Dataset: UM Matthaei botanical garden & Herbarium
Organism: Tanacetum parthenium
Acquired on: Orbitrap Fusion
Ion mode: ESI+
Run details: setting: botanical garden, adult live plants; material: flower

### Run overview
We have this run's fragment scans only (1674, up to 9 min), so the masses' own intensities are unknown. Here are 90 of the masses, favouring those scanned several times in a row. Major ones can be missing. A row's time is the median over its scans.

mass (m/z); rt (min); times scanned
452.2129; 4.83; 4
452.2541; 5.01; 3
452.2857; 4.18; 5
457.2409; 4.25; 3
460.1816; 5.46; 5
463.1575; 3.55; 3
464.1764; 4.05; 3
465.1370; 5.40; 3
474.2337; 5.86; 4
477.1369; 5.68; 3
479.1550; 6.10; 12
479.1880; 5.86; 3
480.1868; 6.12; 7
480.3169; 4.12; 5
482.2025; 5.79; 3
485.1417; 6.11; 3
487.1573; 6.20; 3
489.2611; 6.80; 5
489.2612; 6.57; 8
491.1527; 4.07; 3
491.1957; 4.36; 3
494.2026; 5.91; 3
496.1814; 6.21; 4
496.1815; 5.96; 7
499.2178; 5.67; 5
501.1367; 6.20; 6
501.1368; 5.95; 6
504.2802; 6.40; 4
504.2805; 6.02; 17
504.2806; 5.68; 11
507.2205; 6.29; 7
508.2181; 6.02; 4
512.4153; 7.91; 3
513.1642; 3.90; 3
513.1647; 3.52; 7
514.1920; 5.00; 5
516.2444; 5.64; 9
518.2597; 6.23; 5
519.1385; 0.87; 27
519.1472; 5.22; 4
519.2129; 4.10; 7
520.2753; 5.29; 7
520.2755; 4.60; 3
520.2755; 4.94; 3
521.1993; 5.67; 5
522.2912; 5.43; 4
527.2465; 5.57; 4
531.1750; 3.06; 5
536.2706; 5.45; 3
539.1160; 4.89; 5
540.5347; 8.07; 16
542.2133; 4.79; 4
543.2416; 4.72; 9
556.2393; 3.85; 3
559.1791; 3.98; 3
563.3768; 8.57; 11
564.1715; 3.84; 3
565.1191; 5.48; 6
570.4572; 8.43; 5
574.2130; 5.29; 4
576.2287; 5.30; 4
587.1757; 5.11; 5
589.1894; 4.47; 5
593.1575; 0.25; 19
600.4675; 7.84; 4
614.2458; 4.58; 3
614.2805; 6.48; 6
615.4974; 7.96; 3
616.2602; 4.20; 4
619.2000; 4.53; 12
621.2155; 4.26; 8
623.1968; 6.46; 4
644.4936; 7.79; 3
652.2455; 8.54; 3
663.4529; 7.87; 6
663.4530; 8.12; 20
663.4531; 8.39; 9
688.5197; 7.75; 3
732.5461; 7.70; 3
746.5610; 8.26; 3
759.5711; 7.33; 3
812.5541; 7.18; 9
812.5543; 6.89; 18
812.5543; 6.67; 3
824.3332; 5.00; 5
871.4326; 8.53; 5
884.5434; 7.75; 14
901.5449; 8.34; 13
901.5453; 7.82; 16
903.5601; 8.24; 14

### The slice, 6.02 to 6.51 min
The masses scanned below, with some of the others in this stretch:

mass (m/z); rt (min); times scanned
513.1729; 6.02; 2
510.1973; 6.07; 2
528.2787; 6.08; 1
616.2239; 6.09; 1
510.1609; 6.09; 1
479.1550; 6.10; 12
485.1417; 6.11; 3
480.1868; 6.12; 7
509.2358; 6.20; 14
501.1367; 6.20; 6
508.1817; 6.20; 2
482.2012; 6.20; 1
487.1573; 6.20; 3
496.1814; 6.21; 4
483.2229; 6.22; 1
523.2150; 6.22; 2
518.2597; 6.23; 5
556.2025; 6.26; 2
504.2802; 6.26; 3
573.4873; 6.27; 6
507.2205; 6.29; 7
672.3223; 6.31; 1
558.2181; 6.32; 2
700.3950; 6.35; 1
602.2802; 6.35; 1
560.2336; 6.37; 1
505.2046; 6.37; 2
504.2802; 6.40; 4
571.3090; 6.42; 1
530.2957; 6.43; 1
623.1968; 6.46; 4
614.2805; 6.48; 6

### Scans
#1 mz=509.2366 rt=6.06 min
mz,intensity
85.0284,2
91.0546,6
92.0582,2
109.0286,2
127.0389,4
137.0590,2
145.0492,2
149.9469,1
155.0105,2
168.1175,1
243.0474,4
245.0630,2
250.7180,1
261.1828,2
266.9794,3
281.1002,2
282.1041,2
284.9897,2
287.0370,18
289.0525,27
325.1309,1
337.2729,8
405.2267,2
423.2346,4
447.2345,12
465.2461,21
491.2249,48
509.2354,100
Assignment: C24H38NaO10+; most likely C24H38O10 as [M+Na]+. No structure assigned.
Peaks: 509.2354 C24H38NaO10+ precursor; 491.2249 C24H36NaO9+ loss of H2O; 465.2461 C23H38NaO8+ loss of CO2; 447.2345 C23H36NaO7+ loss of CH2O3; 423.2346 C21H36NaO7+ loss of C3H2O3; 289.0525 C9H14NaO9+; 287.0370 C9H12NaO9+; 245.0630 C8H14NaO7+; 243.0474 C8H12NaO7+; 145.0492 C6H9O4+; 137.0590 C8H9O2+; 127.0389 C6H7O3+; 109.0286 C6H5O2+; 91.0546 C7H7+

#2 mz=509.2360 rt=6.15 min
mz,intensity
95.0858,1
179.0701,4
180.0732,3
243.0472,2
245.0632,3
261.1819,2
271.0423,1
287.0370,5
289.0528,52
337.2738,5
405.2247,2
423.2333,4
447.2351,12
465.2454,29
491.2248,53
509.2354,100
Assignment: C24H38NaO10+; most likely C24H38O10 as [M+Na]+. No structure assigned.
Peaks: 509.2354 C24H38NaO10+ precursor; 491.2248 C24H36NaO9+ loss of H2O; 465.2454 C23H38NaO8+ loss of CO2; 447.2351 C23H36NaO7+ loss of CH2O3; 337.2738 C21H37O3+; 289.0528 C9H14NaO9+; 287.0370 C9H12NaO9+; 245.0632 C8H14NaO7+; 179.0701 C10H11O3+

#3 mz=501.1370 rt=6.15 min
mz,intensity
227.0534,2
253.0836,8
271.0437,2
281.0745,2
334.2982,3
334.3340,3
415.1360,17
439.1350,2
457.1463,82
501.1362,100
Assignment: C23H26NaO11+; most likely C23H26O11 as [M+Na]+. No structure assigned.
Peaks: 501.1362 C23H26NaO11+ precursor; 457.1463 C22H26NaO9+ loss of CO2; 415.1360 C20H24NaO8+ loss of C3H2O3; 253.0836 C14H14NaO3+

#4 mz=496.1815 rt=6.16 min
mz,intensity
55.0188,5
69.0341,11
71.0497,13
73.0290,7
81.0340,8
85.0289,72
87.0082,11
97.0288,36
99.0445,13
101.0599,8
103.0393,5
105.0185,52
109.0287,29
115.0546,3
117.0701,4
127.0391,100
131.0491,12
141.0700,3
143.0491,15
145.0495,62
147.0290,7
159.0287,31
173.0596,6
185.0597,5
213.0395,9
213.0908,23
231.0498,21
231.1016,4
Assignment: Comes out with scan 3, and the two masses fit one molecule, C23H26O11, as [M+Na]+ there and [M+NH4]+ here. The ion is then C23H30NO11+.
Peaks: 231.0498 C9H11O7+; 213.0908 C14H13O2+; 213.0395 C9H9O6+; 185.0597 C12H9O2+; 173.0596 C11H9O2+; 159.0287 C6H7O5+; 147.0290 C5H7O5+; 145.0495 C6H9O4+; 143.0491 C10H7O+; 131.0491 C9H7O+; 127.0391 C6H7O3+; 117.0701 C9H9+; 109.0287 C6H5O2+; 105.0185 C3H5O4+; 103.0393 C4H7O3+; 101.0599 C5H9O2+; 99.0445 C5H7O2+; 97.0288 C5H5O2+; 87.0082 C3H3O3+; 85.0289 C4H5O2+; 81.0340 C5H5O+; 73.0290 C3H5O2+; 71.0497 C4H7O+; 69.0341 C4H5O+; 55.0188 C3H3O+

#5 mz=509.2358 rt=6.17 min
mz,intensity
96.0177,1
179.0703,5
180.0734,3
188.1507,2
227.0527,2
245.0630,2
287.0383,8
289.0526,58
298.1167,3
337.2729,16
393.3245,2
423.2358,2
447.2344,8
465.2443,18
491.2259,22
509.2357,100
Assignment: C24H38NaO10+; most likely C24H38O10 as [M+Na]+. No structure assigned.
Peaks: 509.2357 C24H38NaO10+ precursor; 491.2259 C24H36NaO9+ loss of H2O; 465.2443 C23H38NaO8+ loss of CO2; 447.2344 C23H36NaO7+ loss of CH2O3; 423.2358 C21H36NaO7+ loss of C3H2O3; 289.0526 C9H14NaO9+; 287.0383 C9H12NaO9+; 245.0630 C8H14NaO7+; 227.0527 C8H12NaO6+; 179.0703 C10H11O3+

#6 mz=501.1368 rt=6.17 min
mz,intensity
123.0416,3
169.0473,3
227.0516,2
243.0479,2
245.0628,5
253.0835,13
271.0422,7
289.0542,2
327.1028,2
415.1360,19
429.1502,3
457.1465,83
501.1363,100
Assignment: C23H26NaO11+; most likely C23H26O11 as [M+Na]+. No structure assigned.
Peaks: 501.1363 C23H26NaO11+ precursor; 457.1465 C22H26NaO9+ loss of CO2; 415.1360 C20H24NaO8+ loss of C3H2O3; 271.0422 C9H12NaO8+; 253.0835 C14H14NaO3+; 245.0628 C8H14NaO7+

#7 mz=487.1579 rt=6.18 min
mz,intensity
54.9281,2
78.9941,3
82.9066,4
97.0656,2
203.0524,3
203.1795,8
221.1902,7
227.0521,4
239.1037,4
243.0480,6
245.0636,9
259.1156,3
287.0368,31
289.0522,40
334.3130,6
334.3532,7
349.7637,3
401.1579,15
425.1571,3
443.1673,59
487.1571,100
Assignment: C23H28NaO10+; most likely C23H28O10 as [M+Na]+. No structure assigned. Class: Fatty Acyls.
Peaks: 487.1571 C23H28NaO10+ precursor; 443.1673 C22H28NaO8+ loss of CO2; 425.1571 C22H26NaO7+ loss of CH2O3; 401.1579 C20H26NaO7+ loss of C3H2O3; 289.0522 C9H14NaO9+; 287.0368 C9H12NaO9+; 259.1156 C10H20NaO6+; 245.0636 C8H14NaO7+; 243.0480 C8H12NaO7+; 239.1037 C14H16NaO2+; 227.0521 C8H12NaO6+; 221.1902 C15H25O+; 203.1795 C15H23+; 203.0524 C6H12NaO6+; 97.0656 C6H9O+

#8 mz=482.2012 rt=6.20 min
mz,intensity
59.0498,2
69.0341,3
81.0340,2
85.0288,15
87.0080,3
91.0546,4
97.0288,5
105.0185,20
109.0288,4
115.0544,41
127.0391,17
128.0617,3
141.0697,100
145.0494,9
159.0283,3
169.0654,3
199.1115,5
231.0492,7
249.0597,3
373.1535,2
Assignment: Appears at about the same time as scan 7, and the two masses fit one molecule, C23H28O10, as [M+Na]+ there and [M+NH4]+ here. That would make the ion C23H32NO10+.
Peaks: 231.0492 C9H11O7+; 199.1115 C14H15O+; 145.0494 C6H9O4+; 141.0697 C11H9+; 127.0391 C6H7O3+; 115.0544 C9H7+; 109.0288 C6H5O2+; 105.0185 C3H5O4+; 97.0288 C5H5O2+; 91.0546 C7H7+; 85.0288 C4H5O2+

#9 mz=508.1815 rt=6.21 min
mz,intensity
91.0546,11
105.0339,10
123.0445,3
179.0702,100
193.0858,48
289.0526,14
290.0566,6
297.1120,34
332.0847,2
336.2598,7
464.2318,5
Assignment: C24H30NO11+; most likely C24H26O11 as [M+NH4]+. No structure assigned. A better scan would help confirm this.
Peaks: 297.1120 C18H17O4+; 193.0858 C11H13O3+; 179.0702 C10H11O3+; 105.0339 C7H5O+; 91.0546 C7H7+

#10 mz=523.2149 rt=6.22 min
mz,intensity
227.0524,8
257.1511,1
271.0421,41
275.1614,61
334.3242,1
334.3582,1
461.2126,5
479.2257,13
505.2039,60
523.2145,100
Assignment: C24H36NaO11+; most likely C24H36O11 as [M+Na]+. No structure assigned. Class: Prenol lipids.
Peaks: 523.2145 C24H36NaO11+ precursor; 505.2039 C24H34NaO10+ loss of H2O; 479.2257 C23H36NaO9+ loss of CO2; 461.2126 C23H34NaO8+ loss of CH2O3; 275.1614 C15H24NaO3+; 271.0421 C9H12NaO8+; 227.0524 C8H12NaO6+

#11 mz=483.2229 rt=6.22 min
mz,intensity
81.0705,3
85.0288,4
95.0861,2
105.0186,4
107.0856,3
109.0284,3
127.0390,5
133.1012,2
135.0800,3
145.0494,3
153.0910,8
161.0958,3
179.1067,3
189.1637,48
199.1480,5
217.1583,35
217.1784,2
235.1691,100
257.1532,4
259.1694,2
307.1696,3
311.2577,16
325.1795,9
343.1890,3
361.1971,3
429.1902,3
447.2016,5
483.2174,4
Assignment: Composition C24H35O10+; not identified further.
Peaks: 483.2174 C24H35O10+ precursor; 447.2016 C24H31O8+ loss of 2 H2O; 325.1795 C21H25O3+; 235.1691 C15H23O2+; 217.1583 C15H21O+; 199.1480 C15H19+; 189.1637 C14H21+; 153.0910 C9H13O2+; 127.0390 C6H7O3+

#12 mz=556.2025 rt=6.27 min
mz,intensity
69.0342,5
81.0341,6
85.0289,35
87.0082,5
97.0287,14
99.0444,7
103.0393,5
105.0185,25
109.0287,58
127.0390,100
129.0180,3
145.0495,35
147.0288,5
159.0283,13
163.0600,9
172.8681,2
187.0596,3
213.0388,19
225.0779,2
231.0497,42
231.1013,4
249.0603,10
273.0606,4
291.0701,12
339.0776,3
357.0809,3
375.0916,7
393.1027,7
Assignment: C25H34NO13+; most likely C25H30O13 as [M+NH4]+. No structure assigned.
Peaks: 393.1027 C15H21O12+; 375.0916 C15H19O11+; 291.0701 C11H15O9+; 273.0606 C11H13O8+; 249.0603 C9H13O8+; 231.1013 C14H15O3+; 231.0497 C9H11O7+; 213.0388 C9H9O6+; 163.0600 C6H11O5+; 159.0283 C6H7O5+; 147.0288 C5H7O5+; 145.0495 C6H9O4+; 127.0390 C6H7O3+; 109.0287 C6H5O2+; 105.0185 C3H5O4+; 103.0393 C4H7O3+; 99.0444 C5H7O2+; 97.0287 C5H5O2+; 87.0082 C3H3O3+; 85.0289 C4H5O2+; 81.0341 C5H5O+; 69.0342 C4H5O+

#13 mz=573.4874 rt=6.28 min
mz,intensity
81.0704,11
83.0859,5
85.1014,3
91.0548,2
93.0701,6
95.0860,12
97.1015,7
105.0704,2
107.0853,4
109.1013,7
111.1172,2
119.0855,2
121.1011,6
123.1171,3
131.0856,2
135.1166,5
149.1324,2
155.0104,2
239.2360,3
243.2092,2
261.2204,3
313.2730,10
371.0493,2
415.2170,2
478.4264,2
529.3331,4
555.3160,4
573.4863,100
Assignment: Best ion formula, uncertain: C37H65O4+.
Peaks: 573.4863 C37H65O4+ precursor; 313.2730 C19H37O3+; 261.2204 C18H29O+; 239.2360 C16H31O+; 149.1324 C11H17+; 135.1166 C10H15+; 131.0856 C10H11+; 123.1171 C9H15+; 121.1011 C9H13+; 119.0855 C9H11+; 111.1172 C8H15+; 109.1013 C8H13+; 107.0853 C8H11+; 105.0704 C8H9+; 97.1015 C7H13+; 95.0860 C7H11+; 93.0701 C7H9+; 91.0548 C7H7+; 85.1014 C6H13+; 83.0859 C6H11+; 81.0704 C6H9+

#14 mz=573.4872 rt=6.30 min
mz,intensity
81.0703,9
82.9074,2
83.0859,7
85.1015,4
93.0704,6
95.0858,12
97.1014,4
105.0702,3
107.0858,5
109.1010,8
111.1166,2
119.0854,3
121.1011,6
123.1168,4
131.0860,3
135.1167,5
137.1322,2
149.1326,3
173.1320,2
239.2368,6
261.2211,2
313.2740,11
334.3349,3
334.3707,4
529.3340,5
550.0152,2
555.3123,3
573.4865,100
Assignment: Best ion formula, uncertain: C37H65O4+.
Peaks: 573.4865 C37H65O4+ precursor; 313.2740 C19H37O3+; 261.2211 C18H29O+; 239.2368 C16H31O+; 173.1320 C13H17+; 149.1326 C11H17+; 137.1322 C10H17+; 135.1167 C10H15+; 131.0860 C10H11+; 123.1168 C9H15+; 121.1011 C9H13+; 119.0854 C9H11+; 111.1166 C8H15+; 109.1010 C8H13+; 107.0858 C8H11+; 105.0702 C8H9+; 97.1014 C7H13+; 95.0858 C7H11+; 93.0704 C7H9+; 85.1015 C6H13+; 83.0859 C6H11+; 81.0703 C6H9+

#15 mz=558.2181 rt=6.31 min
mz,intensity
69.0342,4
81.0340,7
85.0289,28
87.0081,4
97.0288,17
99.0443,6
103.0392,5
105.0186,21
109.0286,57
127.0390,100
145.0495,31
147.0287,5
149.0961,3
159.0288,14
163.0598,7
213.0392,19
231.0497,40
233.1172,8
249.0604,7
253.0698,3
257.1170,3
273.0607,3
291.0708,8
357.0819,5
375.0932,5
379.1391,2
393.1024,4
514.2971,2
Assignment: C25H36NO13+; most likely C25H32O13 as [M+NH4]+. No structure assigned.
Peaks: 393.1024 C15H21O12+; 375.0932 C15H19O11+; 357.0819 C15H17O10+; 291.0708 C11H15O9+; 249.0604 C9H13O8+; 233.1172 C14H17O3+; 231.0497 C9H11O7+; 213.0392 C9H9O6+; 163.0598 C6H11O5+; 159.0288 C6H7O5+; 147.0287 C5H7O5+; 145.0495 C6H9O4+; 127.0390 C6H7O3+; 109.0286 C6H5O2+; 105.0186 C3H5O4+; 103.0392 C4H7O3+; 99.0443 C5H7O2+; 97.0288 C5H5O2+; 87.0081 C3H3O3+; 85.0289 C4H5O2+; 81.0340 C5H5O+

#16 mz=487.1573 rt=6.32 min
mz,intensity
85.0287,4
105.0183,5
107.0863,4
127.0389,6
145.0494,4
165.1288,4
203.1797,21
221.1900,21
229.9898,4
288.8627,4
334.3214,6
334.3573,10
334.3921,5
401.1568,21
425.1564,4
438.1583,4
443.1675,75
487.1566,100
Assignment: Best ion formula, uncertain: C23H28NaO10+.
Peaks: 487.1566 C23H28NaO10+ precursor; 443.1675 C22H28NaO8+ loss of CO2; 425.1564 C22H26NaO7+ loss of CH2O3; 401.1568 C20H26NaO7+ loss of C3H2O3; 221.1900 C15H25O+; 203.1797 C15H23+; 145.0494 C6H9O4+; 127.0389 C6H7O3+; 107.0863 C8H11+; 105.0183 C3H5O4+; 85.0287 C4H5O2+

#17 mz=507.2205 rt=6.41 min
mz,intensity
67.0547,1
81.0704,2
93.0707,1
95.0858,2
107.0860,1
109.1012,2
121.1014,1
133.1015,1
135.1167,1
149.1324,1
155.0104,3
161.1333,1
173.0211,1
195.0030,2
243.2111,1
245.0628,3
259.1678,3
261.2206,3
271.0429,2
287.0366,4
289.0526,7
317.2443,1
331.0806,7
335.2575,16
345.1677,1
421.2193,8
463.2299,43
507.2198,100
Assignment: C24H36NaO10+; most likely C24H36O10 as [M+Na]+. No structure assigned. Class: Prenol lipids.
Peaks: 507.2198 C24H36NaO10+ precursor; 463.2299 C23H36NaO8+ loss of CO2; 421.2193 C21H34NaO7+ loss of C3H2O3; 331.0806 C15H16NaO7+; 289.0526 C9H14NaO9+; 287.0366 C9H12NaO9+; 261.2206 C18H29O+; 259.1678 C15H24NaO2+; 245.0628 C8H14NaO7+; 109.1012 C8H13+; 95.0858 C7H11+; 81.0704 C6H9+

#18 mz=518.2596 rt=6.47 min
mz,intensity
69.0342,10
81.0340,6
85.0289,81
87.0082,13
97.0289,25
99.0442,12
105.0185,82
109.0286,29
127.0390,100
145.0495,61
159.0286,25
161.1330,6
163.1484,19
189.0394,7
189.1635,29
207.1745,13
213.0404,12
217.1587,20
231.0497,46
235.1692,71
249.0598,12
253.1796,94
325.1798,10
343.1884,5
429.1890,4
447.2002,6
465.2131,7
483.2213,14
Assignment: This mass peaks at the same time as that of scan 10, and the two masses fit one molecule, C24H36O11, as [M+Na]+ there and [M+NH4]+ here. That would make the ion C24H40NO11+.
Peaks: 483.2213 C24H35O10+ loss of H2O + NH3; 465.2131 C24H33O9+ loss of 2 H2O + NH3; 447.2002 C24H31O8+; 429.1890 C24H29O7+; 325.1798 C21H25O3+; 253.1796 C15H25O3+; 249.0598 C9H13O8+; 235.1692 C15H23O2+; 231.0497 C9H11O7+; 217.1587 C15H21O+; 213.0404 C9H9O6+; 207.1745 C14H23O+; 189.1635 C14H21+; 189.0394 C7H9O6+; 163.1484 C12H19+; 161.1330 C12H17+; 159.0286 C6H7O5+; 145.0495 C6H9O4+; 127.0390 C6H7O3+; 109.0286 C6H5O2+; 105.0185 C3H5O4+; 99.0442 C5H7O2+; 97.0289 C5H5O2+; 87.0082 C3H3O3+; 85.0289 C4H5O2+; 81.0340 C5H5O+; 69.0342 C4H5O+

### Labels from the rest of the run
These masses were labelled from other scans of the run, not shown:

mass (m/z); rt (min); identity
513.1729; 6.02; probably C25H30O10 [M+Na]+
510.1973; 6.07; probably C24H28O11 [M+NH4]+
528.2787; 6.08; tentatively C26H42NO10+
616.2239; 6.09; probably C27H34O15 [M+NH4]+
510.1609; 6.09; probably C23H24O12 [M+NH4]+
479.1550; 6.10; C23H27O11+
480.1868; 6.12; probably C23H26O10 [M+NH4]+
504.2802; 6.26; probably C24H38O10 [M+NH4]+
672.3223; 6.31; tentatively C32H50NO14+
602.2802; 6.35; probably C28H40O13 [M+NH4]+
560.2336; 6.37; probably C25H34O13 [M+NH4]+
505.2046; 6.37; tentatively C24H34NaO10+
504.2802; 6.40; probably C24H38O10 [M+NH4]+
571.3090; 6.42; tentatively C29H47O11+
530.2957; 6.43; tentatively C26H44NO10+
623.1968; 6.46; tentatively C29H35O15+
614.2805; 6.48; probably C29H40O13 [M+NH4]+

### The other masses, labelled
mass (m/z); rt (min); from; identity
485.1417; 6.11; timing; probably [M+Na]+ of the molecule that gives 480.1868 (C23H26O10)
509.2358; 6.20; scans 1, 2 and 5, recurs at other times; probably C24H38O10 [M+Na]+ (perhaps background, or a peak's tail)
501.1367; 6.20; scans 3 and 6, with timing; probably [M+Na]+ of the molecule that gives 496.1814 (C23H26O11)
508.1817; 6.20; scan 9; probably C24H26O11 [M+NH4]+
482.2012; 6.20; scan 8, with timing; probably [M+NH4]+ of the molecule that gives 487.1573 (C23H28O10)
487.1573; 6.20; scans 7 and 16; probably C23H28O10 [M+Na]+
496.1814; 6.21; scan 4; probably C23H26O11 [M+NH4]+
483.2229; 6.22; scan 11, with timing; probably [M+H-H2O]+ of the molecule that gives 518.2597 (C24H36O11)
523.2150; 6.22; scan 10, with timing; probably [M+Na]+ of the molecule that gives 518.2597 (C24H36O11)
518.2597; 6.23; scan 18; probably C24H36O11 [M+NH4]+
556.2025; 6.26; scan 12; probably C25H30O13 [M+NH4]+
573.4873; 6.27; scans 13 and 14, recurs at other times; tentatively C37H65O4+ (perhaps background, or a peak's tail)
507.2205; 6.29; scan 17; probably C24H36O10 [M+Na]+
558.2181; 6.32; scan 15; probably C25H32O13 [M+NH4]+
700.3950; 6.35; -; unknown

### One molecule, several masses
- At 6.12 min, 2 masses probably come from one molecule, C23H26O10: 480.1868 [M+NH4]+ and 485.1417 [M+Na]+.
- At 6.20 min, 2 masses probably come from one molecule, C23H28O10: 487.1573 [M+Na]+ and 482.2012 [M+NH4]+.
- At 6.21 min, 2 masses probably come from one molecule, C23H26O11: 496.1814 [M+NH4]+ and 501.1367 [M+Na]+.
- At 6.23 min, 3 masses probably come from one molecule, C24H36O11: 518.2597 [M+NH4]+, 523.2150 [M+Na]+ and 483.2229 [M+H-H2O]+.